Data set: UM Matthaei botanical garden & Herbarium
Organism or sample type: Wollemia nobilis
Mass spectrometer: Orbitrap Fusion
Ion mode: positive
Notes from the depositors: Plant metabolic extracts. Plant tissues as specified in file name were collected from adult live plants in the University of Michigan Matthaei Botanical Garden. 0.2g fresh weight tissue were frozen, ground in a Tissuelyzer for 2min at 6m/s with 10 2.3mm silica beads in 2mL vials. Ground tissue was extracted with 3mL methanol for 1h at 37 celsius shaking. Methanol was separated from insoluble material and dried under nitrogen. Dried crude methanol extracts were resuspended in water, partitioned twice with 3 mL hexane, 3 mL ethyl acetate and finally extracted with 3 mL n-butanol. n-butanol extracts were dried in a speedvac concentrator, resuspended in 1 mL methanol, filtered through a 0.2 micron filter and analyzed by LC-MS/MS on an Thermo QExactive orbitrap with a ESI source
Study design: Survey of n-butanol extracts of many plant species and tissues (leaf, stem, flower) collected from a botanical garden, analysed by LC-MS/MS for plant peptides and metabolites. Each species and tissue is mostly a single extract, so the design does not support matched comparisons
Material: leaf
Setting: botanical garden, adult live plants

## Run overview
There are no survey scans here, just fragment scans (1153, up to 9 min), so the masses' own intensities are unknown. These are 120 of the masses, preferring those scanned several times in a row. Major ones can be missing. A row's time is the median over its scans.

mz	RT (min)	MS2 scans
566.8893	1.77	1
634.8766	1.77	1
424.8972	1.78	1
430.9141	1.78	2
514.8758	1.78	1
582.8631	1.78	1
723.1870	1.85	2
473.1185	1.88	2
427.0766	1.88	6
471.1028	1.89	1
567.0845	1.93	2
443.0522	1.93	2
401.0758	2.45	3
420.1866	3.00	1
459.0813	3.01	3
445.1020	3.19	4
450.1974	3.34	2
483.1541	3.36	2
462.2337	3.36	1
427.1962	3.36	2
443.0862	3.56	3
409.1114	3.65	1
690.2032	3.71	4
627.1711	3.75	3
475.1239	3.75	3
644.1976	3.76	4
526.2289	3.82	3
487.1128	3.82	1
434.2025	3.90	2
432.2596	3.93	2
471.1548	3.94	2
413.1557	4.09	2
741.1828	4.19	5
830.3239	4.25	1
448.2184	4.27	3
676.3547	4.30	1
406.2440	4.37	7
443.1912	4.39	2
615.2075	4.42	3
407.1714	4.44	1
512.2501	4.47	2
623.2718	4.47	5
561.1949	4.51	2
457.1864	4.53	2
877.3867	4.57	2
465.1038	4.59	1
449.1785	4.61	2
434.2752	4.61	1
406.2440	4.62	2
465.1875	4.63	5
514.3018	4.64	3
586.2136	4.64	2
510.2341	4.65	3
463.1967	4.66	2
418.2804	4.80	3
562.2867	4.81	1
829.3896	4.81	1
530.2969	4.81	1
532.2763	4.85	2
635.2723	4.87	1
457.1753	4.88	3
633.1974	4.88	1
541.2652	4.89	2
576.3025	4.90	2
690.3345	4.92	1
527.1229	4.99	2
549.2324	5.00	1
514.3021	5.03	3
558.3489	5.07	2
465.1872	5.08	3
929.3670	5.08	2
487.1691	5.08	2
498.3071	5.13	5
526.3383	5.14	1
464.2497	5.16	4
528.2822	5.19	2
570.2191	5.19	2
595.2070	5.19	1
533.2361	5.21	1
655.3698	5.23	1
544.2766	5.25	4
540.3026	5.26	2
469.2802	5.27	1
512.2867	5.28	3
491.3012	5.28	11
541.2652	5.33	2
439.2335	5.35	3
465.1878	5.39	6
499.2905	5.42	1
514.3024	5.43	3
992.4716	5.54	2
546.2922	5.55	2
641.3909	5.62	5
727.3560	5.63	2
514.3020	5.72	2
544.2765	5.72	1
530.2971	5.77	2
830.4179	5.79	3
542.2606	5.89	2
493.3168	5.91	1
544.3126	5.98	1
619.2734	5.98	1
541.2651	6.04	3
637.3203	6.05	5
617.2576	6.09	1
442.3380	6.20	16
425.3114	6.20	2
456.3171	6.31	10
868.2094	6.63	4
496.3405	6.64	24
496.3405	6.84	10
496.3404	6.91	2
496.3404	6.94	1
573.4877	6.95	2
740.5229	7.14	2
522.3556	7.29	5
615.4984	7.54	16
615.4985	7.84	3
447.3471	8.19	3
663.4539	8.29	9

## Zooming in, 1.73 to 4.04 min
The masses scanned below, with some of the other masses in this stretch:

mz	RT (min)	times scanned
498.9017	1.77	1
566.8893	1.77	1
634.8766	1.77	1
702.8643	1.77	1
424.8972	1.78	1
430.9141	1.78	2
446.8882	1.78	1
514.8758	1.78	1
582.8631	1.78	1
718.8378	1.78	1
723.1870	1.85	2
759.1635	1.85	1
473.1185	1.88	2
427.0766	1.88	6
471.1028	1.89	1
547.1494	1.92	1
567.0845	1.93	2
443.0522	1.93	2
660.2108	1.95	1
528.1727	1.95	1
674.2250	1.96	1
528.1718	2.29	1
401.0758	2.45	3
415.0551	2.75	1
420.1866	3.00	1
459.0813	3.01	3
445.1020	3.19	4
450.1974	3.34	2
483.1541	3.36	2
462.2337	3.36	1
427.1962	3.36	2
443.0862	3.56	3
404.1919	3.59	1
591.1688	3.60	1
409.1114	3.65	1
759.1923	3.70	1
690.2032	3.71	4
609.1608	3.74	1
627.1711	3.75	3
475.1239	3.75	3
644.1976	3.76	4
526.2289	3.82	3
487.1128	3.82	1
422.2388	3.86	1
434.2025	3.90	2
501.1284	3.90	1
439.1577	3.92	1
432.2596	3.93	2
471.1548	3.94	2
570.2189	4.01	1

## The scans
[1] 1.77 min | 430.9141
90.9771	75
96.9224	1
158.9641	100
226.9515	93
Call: Reads as salt cluster ion. Estimated probability 0.80.

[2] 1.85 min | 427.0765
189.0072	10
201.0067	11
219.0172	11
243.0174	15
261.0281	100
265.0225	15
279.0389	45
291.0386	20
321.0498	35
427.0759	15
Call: Tentative formulas, best first: C12H19N4O11S+ 0.08.

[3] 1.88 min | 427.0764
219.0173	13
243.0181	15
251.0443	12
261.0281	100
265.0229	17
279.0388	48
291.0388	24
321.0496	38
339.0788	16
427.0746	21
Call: Precursor loses C6H10O5 to 265.0229, C6H8O6 to 251.0443.

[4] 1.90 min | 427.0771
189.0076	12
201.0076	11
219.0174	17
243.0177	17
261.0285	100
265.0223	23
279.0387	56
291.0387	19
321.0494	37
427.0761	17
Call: Tentative formulas, best first: C12H21N4O9P2+ 0.12.

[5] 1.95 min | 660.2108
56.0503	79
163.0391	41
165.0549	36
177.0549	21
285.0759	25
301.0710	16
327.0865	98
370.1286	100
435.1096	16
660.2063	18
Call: Fragments with one fitting formula: 56.0503 C3H6N+. Tentative formulas, best first: C32H38NO12S+ 0.49.

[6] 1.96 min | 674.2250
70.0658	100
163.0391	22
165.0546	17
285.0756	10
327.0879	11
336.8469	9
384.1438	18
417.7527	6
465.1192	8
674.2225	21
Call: Ion formula probably C29H40NO17+. A better scan would help confirm this. Estimated probability 0.81.
Annotated peaks: 384.1438 C21H22NO6+ | 327.0879 C18H15O6+ | 285.0756 C16H13O5+ | 165.0546 C9H9O3+ | 163.0391 C9H7O3+

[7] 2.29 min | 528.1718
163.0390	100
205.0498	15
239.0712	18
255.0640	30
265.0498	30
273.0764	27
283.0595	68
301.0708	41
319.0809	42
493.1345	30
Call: Precursor loses H2O + NH3 to 493.1345. Tentative formulas, best first: C23H30NO13+ 0.79. The first would be C23H26O13 as [M+NH4]+. If C23H30NO13+: peaks explained: 493.1345 C23H25O12+, 319.0809 C16H15O7+, 301.0708 C16H13O6+, 283.0595 C16H11O5+, 273.0764 C15H13O5+, 265.0498 C16H9O4+, 239.0712 C15H11O3+, 205.0498 C11H9O4+, 163.0390 C9H7O3+.

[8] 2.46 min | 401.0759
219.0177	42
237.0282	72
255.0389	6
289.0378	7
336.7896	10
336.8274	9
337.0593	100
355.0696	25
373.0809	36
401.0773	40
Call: Reads as metal adduct ion. A better scan would help confirm this. Estimated probability 0.70.

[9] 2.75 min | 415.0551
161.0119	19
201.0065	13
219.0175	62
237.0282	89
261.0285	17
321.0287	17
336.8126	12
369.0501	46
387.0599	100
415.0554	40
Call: Reads as metal adduct ion. Estimated probability 0.83.

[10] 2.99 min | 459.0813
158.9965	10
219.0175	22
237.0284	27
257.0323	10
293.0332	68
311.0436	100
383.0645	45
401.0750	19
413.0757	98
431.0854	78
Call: Reads as metal adduct ion. Estimated probability 0.64.

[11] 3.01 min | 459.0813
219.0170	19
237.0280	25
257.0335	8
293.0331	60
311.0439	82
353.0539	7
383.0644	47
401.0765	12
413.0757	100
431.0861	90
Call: Reads as metal adduct ion. Estimated probability 0.64.

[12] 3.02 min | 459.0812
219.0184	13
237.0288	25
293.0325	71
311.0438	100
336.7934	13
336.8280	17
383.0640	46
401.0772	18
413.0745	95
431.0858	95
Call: Reads as metal adduct ion. Estimated probability 0.64.

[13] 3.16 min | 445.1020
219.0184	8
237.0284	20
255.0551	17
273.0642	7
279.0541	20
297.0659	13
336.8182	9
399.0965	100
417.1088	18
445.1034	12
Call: Precursor loses CO to 417.1088, CH2O2 to 399.0965. Tentative formulas, best first: C16H21N4O9S+ 0.62. The first would be C16H20N4O9S as [M+H]+. If C16H21N4O9S+: assigned ions: 417.1088 C15H21N4O8S+, 399.0965 C15H19N4O7S+, 273.0642 C8H17O8S+, 237.0284 C5H9N4O5S+.

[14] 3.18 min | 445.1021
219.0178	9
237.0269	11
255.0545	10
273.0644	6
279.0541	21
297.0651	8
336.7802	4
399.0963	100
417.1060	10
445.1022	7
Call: Precursor loses CH2O2 to 399.0963. Tentative formulas, best first: C18H22ClN2O9+ 0.09.

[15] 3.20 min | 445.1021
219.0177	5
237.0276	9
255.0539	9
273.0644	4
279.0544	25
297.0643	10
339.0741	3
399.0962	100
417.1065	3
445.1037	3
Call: Precursor loses CH2O2 to 399.0962. Tentative formulas, best first: C16H21N4O9S+ 0.64. The first would be C16H20N4O9S as [M+H]+. If C16H21N4O9S+: fragments: 399.0962 C15H19N4O7S+, 297.0643 C10H17O8S+, 255.0539 C8H15O7S+.

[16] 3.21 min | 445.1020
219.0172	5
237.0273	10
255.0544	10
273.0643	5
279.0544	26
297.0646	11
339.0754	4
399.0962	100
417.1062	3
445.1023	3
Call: Precursor loses CH2O2 to 399.0962. Tentative formulas, best first: C18H22ClN2O9+ 0.11.

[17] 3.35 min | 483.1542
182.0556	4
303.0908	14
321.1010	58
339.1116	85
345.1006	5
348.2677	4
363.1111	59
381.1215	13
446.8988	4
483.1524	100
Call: Precursor loses C6H10O5 to 321.1010, C6H12O6 to 303.0908.

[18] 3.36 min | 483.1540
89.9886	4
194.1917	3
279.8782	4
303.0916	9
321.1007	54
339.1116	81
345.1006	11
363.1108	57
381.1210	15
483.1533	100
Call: Precursor loses C6H10O5 to 321.1007, C6H12O6 to 303.0916.

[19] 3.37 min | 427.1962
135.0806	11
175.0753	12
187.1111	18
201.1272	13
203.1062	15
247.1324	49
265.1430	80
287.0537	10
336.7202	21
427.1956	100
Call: Ion C21H31O9+, likely [M+H]+ of C21H30O9; structure open. Estimated probability 0.88.
Annotated peaks: 427.1956 C21H31O9+ (precursor) | 265.1430 C15H21O4+ | 247.1324 C15H19O3+ | 201.1272 C14H17O+ | 175.0753 C11H11O2+ | 135.0806 C9H11O+

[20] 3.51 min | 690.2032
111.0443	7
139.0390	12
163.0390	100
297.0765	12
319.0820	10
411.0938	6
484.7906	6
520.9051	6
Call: Ion C32H36NO16+, likely [M+NH4]+ of C32H32O16; structure open. Estimated probability 0.78.
Annotated peaks: 411.0938 C18H19O11+ | 319.0820 C16H15O7+ | 297.0765 C17H13O5+ | 163.0390 C9H7O3+ | 139.0390 C7H7O3+ | 111.0443 C6H7O2+

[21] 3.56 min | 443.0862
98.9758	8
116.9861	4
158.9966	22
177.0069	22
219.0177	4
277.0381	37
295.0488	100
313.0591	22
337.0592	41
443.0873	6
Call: Tentative formulas, best first: C16H19N4O9S+ 0.29.

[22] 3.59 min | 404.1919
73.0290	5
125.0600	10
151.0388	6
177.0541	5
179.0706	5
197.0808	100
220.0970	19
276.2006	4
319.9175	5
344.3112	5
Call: Tentative formulas, best first: C18H30NO9+ 0.85. The first would be C18H26O9 as [M+NH4]+. If C18H30NO9+: peaks explained: 220.0970 C12H14NO3+, 197.0808 C10H13O4+, 179.0706 C10H11O3+, 151.0388 C8H7O3+, 125.0600 C7H9O2+, 73.0290 C3H5O2+.

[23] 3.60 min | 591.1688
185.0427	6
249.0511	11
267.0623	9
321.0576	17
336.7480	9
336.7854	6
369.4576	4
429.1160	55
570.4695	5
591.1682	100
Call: [M+Na]+ of C26H32O14; a weak lead is O=C(OCc1ccccc1)c1c(OC2OC(CO)C(O)C(O)C2O)cccc1OC1OC(CO)C(O)C(O)C1O or something close to it. Estimated probability 0.51. Class: Organooxygen compounds.
Annotated peaks: 591.1682 C26H32NaO14+ (precursor) | 429.1160 C20H22NaO9+ | 321.0576 C13H14NaO8+ | 267.0623 C14H12NaO4+ | 185.0427 C6H10NaO5+
Candidates for C26H32O14 [M+Na]+, with the chance of each: O=C(OCc1ccccc1)c1c(OC2OC(CO)C(O)C(O)C2O)cccc1OC1OC(CO)C(O)C(O)C1O: 0.12 | O=C(OCc1ccccc1)c1cccc(OC2OC(CO)C(O)C(O)C2O)c1OC1OC(CO)C(O)C(O)C1O: 0.11 | other: 0.77

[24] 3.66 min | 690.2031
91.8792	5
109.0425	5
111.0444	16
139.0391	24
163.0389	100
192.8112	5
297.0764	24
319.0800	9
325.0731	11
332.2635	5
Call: Ion C32H36NO16+, likely [M+NH4]+ of C32H32O16; structure open. Estimated probability 0.76.
Annotated peaks: 325.0731 C18H13O6+ | 297.0764 C17H13O5+ | 163.0389 C9H7O3+ | 139.0391 C7H7O3+ | 111.0444 C6H7O2+

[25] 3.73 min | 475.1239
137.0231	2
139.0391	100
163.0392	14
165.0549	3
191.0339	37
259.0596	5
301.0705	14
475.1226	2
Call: Ion formula probably C23H23O11+. Estimated probability 0.79.
Annotated peaks: 475.1226 C23H23O11+ (precursor) | 301.0705 C16H13O6+ | 259.0596 C14H11O5+ | 191.0339 C10H7O4+ | 163.0392 C9H7O3+ | 139.0391 C7H7O3+

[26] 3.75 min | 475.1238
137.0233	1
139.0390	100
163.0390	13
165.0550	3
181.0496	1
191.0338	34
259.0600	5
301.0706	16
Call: Ion formula probably C23H23O11+. Estimated probability 0.79.
Annotated peaks: 301.0706 C16H13O6+ | 259.0600 C14H11O5+ | 191.0338 C10H7O4+ | 163.0390 C9H7O3+ | 139.0390 C7H7O3+

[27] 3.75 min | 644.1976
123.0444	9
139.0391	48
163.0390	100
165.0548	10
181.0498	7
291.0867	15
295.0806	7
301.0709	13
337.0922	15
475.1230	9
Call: Ion C31H34NO14+, likely [M+NH4]+ of C31H30O14; structure open. Estimated probability 0.98.
Annotated peaks: 475.1230 C23H23O11+ | 337.0922 C16H17O8+ | 301.0709 C16H13O6+ | 295.0806 C14H15O7+ | 291.0867 C15H15O6+ | 181.0498 C9H9O4+ | 165.0548 C9H9O3+ | 163.0390 C9H7O3+ | 139.0391 C7H7O3+ | 123.0444 C7H7O2+

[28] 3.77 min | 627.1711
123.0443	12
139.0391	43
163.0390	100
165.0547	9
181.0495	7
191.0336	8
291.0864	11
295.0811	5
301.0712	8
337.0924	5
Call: Elutes with scan 27, and together they fit one molecule, C31H30O14, as [M+NH4]+ there and [M+H]+ here. So this ion is probably C31H31O14+.
Annotated peaks: 337.0924 C16H17O8+ | 301.0712 C16H13O6+ | 295.0811 C14H15O7+ | 291.0864 C15H15O6+ | 191.0336 C10H7O4+ | 181.0495 C9H9O4+ | 165.0547 C9H9O3+ | 163.0390 C9H7O3+ | 139.0391 C7H7O3+ | 123.0443 C7H7O2+

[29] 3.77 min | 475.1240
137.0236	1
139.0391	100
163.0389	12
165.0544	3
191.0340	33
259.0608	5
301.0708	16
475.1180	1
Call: Ion formula probably C23H23O11+. Estimated probability 0.79.
Annotated peaks: 301.0708 C16H13O6+ | 259.0608 C14H11O5+ | 191.0340 C10H7O4+ | 163.0389 C9H7O3+ | 139.0391 C7H7O3+

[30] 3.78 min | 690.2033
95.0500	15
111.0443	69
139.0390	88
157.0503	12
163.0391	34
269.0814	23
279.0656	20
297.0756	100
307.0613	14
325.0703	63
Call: Ion C32H36NO16+, likely [M+NH4]+ of C32H32O16; structure open. Estimated probability 0.94.
Annotated peaks: 325.0703 C18H13O6+ | 307.0613 C18H11O5+ | 297.0756 C17H13O5+ | 279.0656 C17H11O4+ | 269.0814 C16H13O4+ | 163.0391 C9H7O3+ | 157.0503 C7H9O4+ | 139.0390 C7H7O3+ | 111.0443 C6H7O2+ | 95.0500 C6H7O+

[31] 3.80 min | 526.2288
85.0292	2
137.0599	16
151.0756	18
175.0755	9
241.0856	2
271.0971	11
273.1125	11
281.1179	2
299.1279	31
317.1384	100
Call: [M+NH4]+ of C25H32O11; a weak lead is 4,7'-Epoxy-3'-methoxy-4',5,9,9'-lignanetetrol 9'-glucoside, COc1cc(C2Oc3c(O)cc(CCCO)cc3C2COC2OC(CO)C(O)C(O)C2O)ccc1O or something close to it. Estimated probability 0.52. Class: 2-arylbenzofuran flavonoids.
Annotated peaks: 317.1384 C18H21O5+ | 299.1279 C18H19O4+ | 273.1125 C16H17O4+ | 271.0971 C16H15O4+ | 175.0755 C11H11O2+ | 151.0756 C9H11O2+ | 137.0599 C8H9O2+
Candidates for C25H32O11 [M+NH4]+, with the chance of each: 4,7'-Epoxy-3'-methoxy-4',5,9,9'-lignanetetrol 9'-glucoside, COc1cc(C2Oc3c(O)cc(CCCO)cc3C2COC2OC(CO)C(O)C(O)C2O)ccc1O: 0.28 | Massonianoside D, COc1cc(C2Oc3c(O)cc(CCCO)cc3C2CO)ccc1OC1OC(CO)C(O)C(O)C1O: 0.04 | other: 0.68

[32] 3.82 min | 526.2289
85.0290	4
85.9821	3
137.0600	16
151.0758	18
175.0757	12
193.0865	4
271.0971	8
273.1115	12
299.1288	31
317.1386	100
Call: [M+NH4]+ of C25H32O11; a weak lead is 4,7'-Epoxy-3'-methoxy-4',5,9,9'-lignanetetrol 9'-glucoside, COc1cc(C2Oc3c(O)cc(CCCO)cc3C2COC2OC(CO)C(O)C(O)C2O)ccc1O or something close to it. Estimated probability 0.52. Class: 2-arylbenzofuran flavonoids.
Annotated peaks: 317.1386 C18H21O5+ | 299.1288 C18H19O4+ | 273.1115 C16H17O4+ | 271.0971 C16H15O4+ | 193.0865 C11H13O3+ | 175.0757 C11H11O2+ | 151.0758 C9H11O2+ | 137.0600 C8H9O2+
Candidates for C25H32O11 [M+NH4]+, with the chance of each: 4,7'-Epoxy-3'-methoxy-4',5,9,9'-lignanetetrol 9'-glucoside, COc1cc(C2Oc3c(O)cc(CCCO)cc3C2COC2OC(CO)C(O)C(O)C2O)ccc1O: 0.28 | Massonianoside D, COc1cc(C2Oc3c(O)cc(CCCO)cc3C2CO)ccc1OC1OC(CO)C(O)C(O)C1O: 0.04 | other: 0.68

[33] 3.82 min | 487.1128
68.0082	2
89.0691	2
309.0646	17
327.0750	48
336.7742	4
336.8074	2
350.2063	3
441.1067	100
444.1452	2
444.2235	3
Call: Tentative formulas, best first: C18H23N4O10S+ 0.39; C24H20N2NaO8+ 0.08.

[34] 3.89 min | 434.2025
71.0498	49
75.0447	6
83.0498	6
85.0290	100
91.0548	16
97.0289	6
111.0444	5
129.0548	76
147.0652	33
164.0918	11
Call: Ion C19H32NO10+, likely [M+NH4]+ of C19H28O10; structure open. Estimated probability 1.00. Class: Organooxygen compounds.
Annotated peaks: 164.0918 C6H14NO4+ | 147.0652 C6H11O4+ | 129.0548 C6H9O3+ | 111.0444 C6H7O2+ | 97.0289 C5H5O2+ | 91.0548 C7H7+ | 85.0290 C4H5O2+ | 83.0498 C5H7O+ | 75.0447 C3H7O2+ | 71.0498 C4H7O+
Candidates for C19H28O10 [M+NH4]+, with the chance of each: hydrangeifolin I, CC1OC(OCC2OC(OCc3ccccc3)C(O)C(O)C2O)C(O)C(O)C1O: 0.15 | CC1OC(OC2C(OCc3ccccc3)OC(CO)C(O)C2O)C(O)C(O)C1O: 0.12 | other: 0.73

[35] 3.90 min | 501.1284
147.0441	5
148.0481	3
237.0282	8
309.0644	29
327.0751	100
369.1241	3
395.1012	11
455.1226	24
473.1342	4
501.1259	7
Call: Precursor loses CH2O2 to 455.1226. Tentative formulas, best first: C19H25N4O10S+ 0.32.

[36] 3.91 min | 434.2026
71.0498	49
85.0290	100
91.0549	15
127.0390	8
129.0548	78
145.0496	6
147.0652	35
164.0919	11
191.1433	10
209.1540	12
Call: Ion C19H32NO10+, likely [M+NH4]+ of C19H28O10; structure open. Estimated probability 0.99. Class: Organooxygen compounds.
Annotated peaks: 209.1540 C13H21O2+ | 191.1433 C13H19O+ | 164.0919 C6H14NO4+ | 147.0652 C6H11O4+ | 145.0496 C6H9O4+ | 129.0548 C6H9O3+ | 127.0390 C6H7O3+ | 91.0549 C7H7+ | 85.0290 C4H5O2+ | 71.0498 C4H7O+
Candidates for C19H28O10 [M+NH4]+, with the chance of each: hydrangeifolin I, CC1OC(OCC2OC(OCc3ccccc3)C(O)C(O)C2O)C(O)C(O)C1O: 0.15 | CC1OC(OC2C(OCc3ccccc3)OC(CO)C(O)C2O)C(O)C(O)C1O: 0.12 | other: 0.73

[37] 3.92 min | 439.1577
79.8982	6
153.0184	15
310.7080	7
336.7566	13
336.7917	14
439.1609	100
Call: Elutes with scan 34, and together they fit one molecule, C19H28O10, as [M+NH4]+ there and [M+Na]+ here. Going by this scan only: Ion formula probably C21H27O10+. A better scan would help confirm this.

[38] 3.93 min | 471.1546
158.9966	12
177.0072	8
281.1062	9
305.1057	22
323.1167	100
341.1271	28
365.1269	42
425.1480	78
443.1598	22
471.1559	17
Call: Precursor loses CO to 443.1598. Tentative formulas, best first: C19H27N4O8S+ 0.22.

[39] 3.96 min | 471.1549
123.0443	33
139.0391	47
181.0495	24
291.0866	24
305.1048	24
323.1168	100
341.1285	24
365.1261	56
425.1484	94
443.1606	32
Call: Precursor loses CO to 443.1606. Tentative formulas, best first: C19H27N4O8S+ 0.14.

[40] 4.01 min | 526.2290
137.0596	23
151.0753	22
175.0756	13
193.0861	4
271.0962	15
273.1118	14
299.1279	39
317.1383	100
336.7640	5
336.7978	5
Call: [M+NH4]+ of C25H32O11; a weak lead is 4,7'-Epoxy-3'-methoxy-4',5,9,9'-lignanetetrol 9'-glucoside, COc1cc(C2Oc3c(O)cc(CCCO)cc3C2COC2OC(CO)C(O)C(O)C2O)ccc1O or something close to it. Estimated probability 0.52. Class: 2-arylbenzofuran flavonoids.
Annotated peaks: 317.1383 C18H21O5+ | 299.1279 C18H19O4+ | 273.1118 C16H17O4+ | 271.0962 C16H15O4+ | 175.0756 C11H11O2+ | 151.0753 C9H11O2+ | 137.0596 C8H9O2+
Candidates for C25H32O11 [M+NH4]+, with the chance of each: 4,7'-Epoxy-3'-methoxy-4',5,9,9'-lignanetetrol 9'-glucoside, COc1cc(C2Oc3c(O)cc(CCCO)cc3C2COC2OC(CO)C(O)C(O)C2O)ccc1O: 0.28 | Massonianoside D, COc1cc(C2Oc3c(O)cc(CCCO)cc3C2CO)ccc1OC1OC(CO)C(O)C(O)C1O: 0.04 | other: 0.68

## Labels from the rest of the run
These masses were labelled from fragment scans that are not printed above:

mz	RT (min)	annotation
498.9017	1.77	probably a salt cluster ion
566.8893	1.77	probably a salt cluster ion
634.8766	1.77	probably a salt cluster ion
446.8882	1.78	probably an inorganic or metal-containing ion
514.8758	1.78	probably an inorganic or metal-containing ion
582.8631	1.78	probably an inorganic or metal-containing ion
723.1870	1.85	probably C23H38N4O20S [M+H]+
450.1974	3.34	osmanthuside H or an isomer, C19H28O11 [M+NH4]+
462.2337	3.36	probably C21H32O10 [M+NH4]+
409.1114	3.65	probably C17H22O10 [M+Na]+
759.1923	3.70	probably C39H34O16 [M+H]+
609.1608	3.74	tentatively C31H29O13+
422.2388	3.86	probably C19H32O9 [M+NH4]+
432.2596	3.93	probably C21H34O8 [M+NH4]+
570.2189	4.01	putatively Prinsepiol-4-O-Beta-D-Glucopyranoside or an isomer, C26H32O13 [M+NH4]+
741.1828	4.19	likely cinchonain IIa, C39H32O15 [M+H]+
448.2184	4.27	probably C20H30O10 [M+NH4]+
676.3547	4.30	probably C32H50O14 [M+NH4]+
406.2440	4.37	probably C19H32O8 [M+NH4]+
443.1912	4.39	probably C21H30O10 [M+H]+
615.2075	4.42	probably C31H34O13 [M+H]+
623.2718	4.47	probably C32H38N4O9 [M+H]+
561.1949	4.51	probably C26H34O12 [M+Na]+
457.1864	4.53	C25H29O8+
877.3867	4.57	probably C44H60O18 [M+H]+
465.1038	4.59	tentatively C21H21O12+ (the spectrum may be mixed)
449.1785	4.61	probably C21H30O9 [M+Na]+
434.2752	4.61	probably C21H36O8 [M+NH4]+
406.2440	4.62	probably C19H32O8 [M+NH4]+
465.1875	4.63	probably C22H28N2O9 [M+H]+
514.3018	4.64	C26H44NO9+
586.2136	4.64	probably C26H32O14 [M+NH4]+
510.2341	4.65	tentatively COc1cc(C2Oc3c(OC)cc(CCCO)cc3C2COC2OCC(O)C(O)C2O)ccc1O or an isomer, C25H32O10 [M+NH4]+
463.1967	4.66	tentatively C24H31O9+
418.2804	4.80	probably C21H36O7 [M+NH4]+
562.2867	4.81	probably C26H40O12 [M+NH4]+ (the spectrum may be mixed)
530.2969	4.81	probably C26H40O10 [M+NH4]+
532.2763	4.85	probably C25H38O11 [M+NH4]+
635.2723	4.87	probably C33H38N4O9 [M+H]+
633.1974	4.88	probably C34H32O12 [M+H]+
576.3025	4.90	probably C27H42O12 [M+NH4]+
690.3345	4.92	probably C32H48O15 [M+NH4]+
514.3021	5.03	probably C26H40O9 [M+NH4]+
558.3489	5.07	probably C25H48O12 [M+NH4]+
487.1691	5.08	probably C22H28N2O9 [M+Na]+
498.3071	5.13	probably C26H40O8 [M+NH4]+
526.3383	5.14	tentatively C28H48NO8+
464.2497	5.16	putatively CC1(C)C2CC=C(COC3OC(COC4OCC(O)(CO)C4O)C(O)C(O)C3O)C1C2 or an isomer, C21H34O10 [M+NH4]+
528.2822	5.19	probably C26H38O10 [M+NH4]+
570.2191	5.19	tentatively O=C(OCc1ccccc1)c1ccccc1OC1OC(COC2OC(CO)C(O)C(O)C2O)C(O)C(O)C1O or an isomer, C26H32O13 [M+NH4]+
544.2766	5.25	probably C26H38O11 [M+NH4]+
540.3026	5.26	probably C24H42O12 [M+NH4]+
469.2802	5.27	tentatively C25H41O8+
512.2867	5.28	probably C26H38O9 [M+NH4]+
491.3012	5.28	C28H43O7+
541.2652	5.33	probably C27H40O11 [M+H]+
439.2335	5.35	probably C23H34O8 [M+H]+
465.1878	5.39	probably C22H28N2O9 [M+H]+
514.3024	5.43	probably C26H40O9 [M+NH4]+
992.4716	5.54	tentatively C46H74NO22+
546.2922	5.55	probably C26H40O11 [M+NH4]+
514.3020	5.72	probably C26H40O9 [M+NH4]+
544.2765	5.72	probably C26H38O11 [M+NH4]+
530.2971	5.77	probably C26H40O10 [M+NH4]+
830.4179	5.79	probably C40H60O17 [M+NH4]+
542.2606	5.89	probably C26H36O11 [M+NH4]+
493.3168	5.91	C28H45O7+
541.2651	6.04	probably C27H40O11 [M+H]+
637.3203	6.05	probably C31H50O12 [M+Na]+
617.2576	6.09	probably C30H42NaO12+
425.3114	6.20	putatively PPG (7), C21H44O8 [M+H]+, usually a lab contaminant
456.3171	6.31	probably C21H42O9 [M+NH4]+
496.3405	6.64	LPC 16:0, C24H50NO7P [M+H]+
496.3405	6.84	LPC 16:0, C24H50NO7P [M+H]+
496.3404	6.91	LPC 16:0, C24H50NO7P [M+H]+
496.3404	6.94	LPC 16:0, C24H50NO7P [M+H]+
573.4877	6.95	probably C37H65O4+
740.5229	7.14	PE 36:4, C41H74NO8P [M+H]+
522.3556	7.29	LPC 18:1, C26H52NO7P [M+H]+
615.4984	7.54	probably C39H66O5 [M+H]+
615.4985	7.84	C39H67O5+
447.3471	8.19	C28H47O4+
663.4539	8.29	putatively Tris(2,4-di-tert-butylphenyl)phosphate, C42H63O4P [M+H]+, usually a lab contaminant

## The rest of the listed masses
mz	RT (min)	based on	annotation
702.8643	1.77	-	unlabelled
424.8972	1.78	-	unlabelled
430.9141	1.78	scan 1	probably a salt cluster ion
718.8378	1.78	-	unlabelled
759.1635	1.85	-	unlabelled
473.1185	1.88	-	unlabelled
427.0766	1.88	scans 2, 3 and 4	unlabelled
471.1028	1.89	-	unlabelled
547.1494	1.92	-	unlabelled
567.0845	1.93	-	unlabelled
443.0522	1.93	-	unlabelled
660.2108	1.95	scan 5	unlabelled
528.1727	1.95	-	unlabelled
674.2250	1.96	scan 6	tentatively C29H40NO17+
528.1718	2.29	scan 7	unlabelled
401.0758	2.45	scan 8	probably a metal adduct ion
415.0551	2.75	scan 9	probably a metal adduct ion
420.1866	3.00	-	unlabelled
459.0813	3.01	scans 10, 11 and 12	probably a metal adduct ion
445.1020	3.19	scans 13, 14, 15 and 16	unlabelled
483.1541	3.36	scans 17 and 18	unlabelled
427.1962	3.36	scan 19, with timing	probably [M+H-H2O]+ of the molecule that gives 462.2337 (C21H32O10)
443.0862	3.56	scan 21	unlabelled
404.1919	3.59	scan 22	unlabelled
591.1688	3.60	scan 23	tentatively O=C(OCc1ccccc1)c1c(OC2OC(CO)C(O)C(O)C2O)cccc1OC1OC(CO)C(O)C(O)C1O or an isomer, C26H32O14 [M+Na]+
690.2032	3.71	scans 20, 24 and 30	probably C32H32O16 [M+NH4]+
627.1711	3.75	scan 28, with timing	probably [M+H]+ of the molecule that gives 644.1976 (C31H30O14)
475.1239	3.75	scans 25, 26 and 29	tentatively C23H23O11+
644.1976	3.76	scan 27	probably C31H30O14 [M+NH4]+
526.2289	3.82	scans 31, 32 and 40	tentatively 4,7'-Epoxy-3'-methoxy-4',5,9,9'-lignanetetrol 9'-glucoside or an isomer, C25H32O11 [M+NH4]+
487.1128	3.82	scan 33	unlabelled
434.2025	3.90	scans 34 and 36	probably C19H28O10 [M+NH4]+
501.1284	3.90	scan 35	unlabelled
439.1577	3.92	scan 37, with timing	tentatively C21H27O10+, though it may just be [M+Na]+ of the molecule that gives 434.2025 (C19H28O10)
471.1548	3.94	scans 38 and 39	unlabelled
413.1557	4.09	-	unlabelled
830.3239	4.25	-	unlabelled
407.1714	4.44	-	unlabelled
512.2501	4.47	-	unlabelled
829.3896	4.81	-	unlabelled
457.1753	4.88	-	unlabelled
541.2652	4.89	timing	probably [M+H-H2O]+ of the molecule that gives 576.3025 (C27H42O12)
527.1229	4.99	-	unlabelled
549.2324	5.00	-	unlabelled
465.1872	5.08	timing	probably [M+H]+ of the molecule that gives 487.1691 (C22H28N2O9)
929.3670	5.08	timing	probably [2M+H]+ of the molecule that gives 487.1691 (C22H28N2O9)
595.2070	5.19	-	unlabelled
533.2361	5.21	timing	probably [M+Na]+ of the molecule that gives 528.2822 (C26H38O10)
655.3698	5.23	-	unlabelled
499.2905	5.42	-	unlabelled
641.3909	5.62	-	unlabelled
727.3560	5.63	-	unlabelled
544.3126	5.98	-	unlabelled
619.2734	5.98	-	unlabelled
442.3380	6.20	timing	probably [M+NH4]+ of the molecule that gives 425.3114 (putatively PPG (7)), usually a lab contaminant
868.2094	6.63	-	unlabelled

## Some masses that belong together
- At 3.36 min, 2 masses probably come from one molecule, C21H32O10: 462.2337 [M+NH4]+ and 427.1962 [M+H-H2O]+.
- At 3.76 min, 2 masses probably come from one molecule, C31H30O14: 644.1976 [M+NH4]+ and 627.1711 [M+H]+.
- At 4.90 min, 2 masses probably come from one molecule, C27H42O12: 576.3025 [M+NH4]+ and 541.2652 [M+H-H2O]+.
- At 5.08 min, 3 masses probably come from one molecule, C22H28N2O9: 487.1691 [M+Na]+, 465.1872 [M+H]+ and 929.3670 [2M+H]+.
- At 5.19 min, 2 masses probably come from one molecule, C26H38O10: 528.2822 [M+NH4]+ and 533.2361 [M+Na]+.
- At 6.20 min, 2 masses probably come from one molecule, putatively PPG (7) (C21H44O8), usually a lab contaminant: 425.3114 [M+H]+ and 442.3380 [M+NH4]+.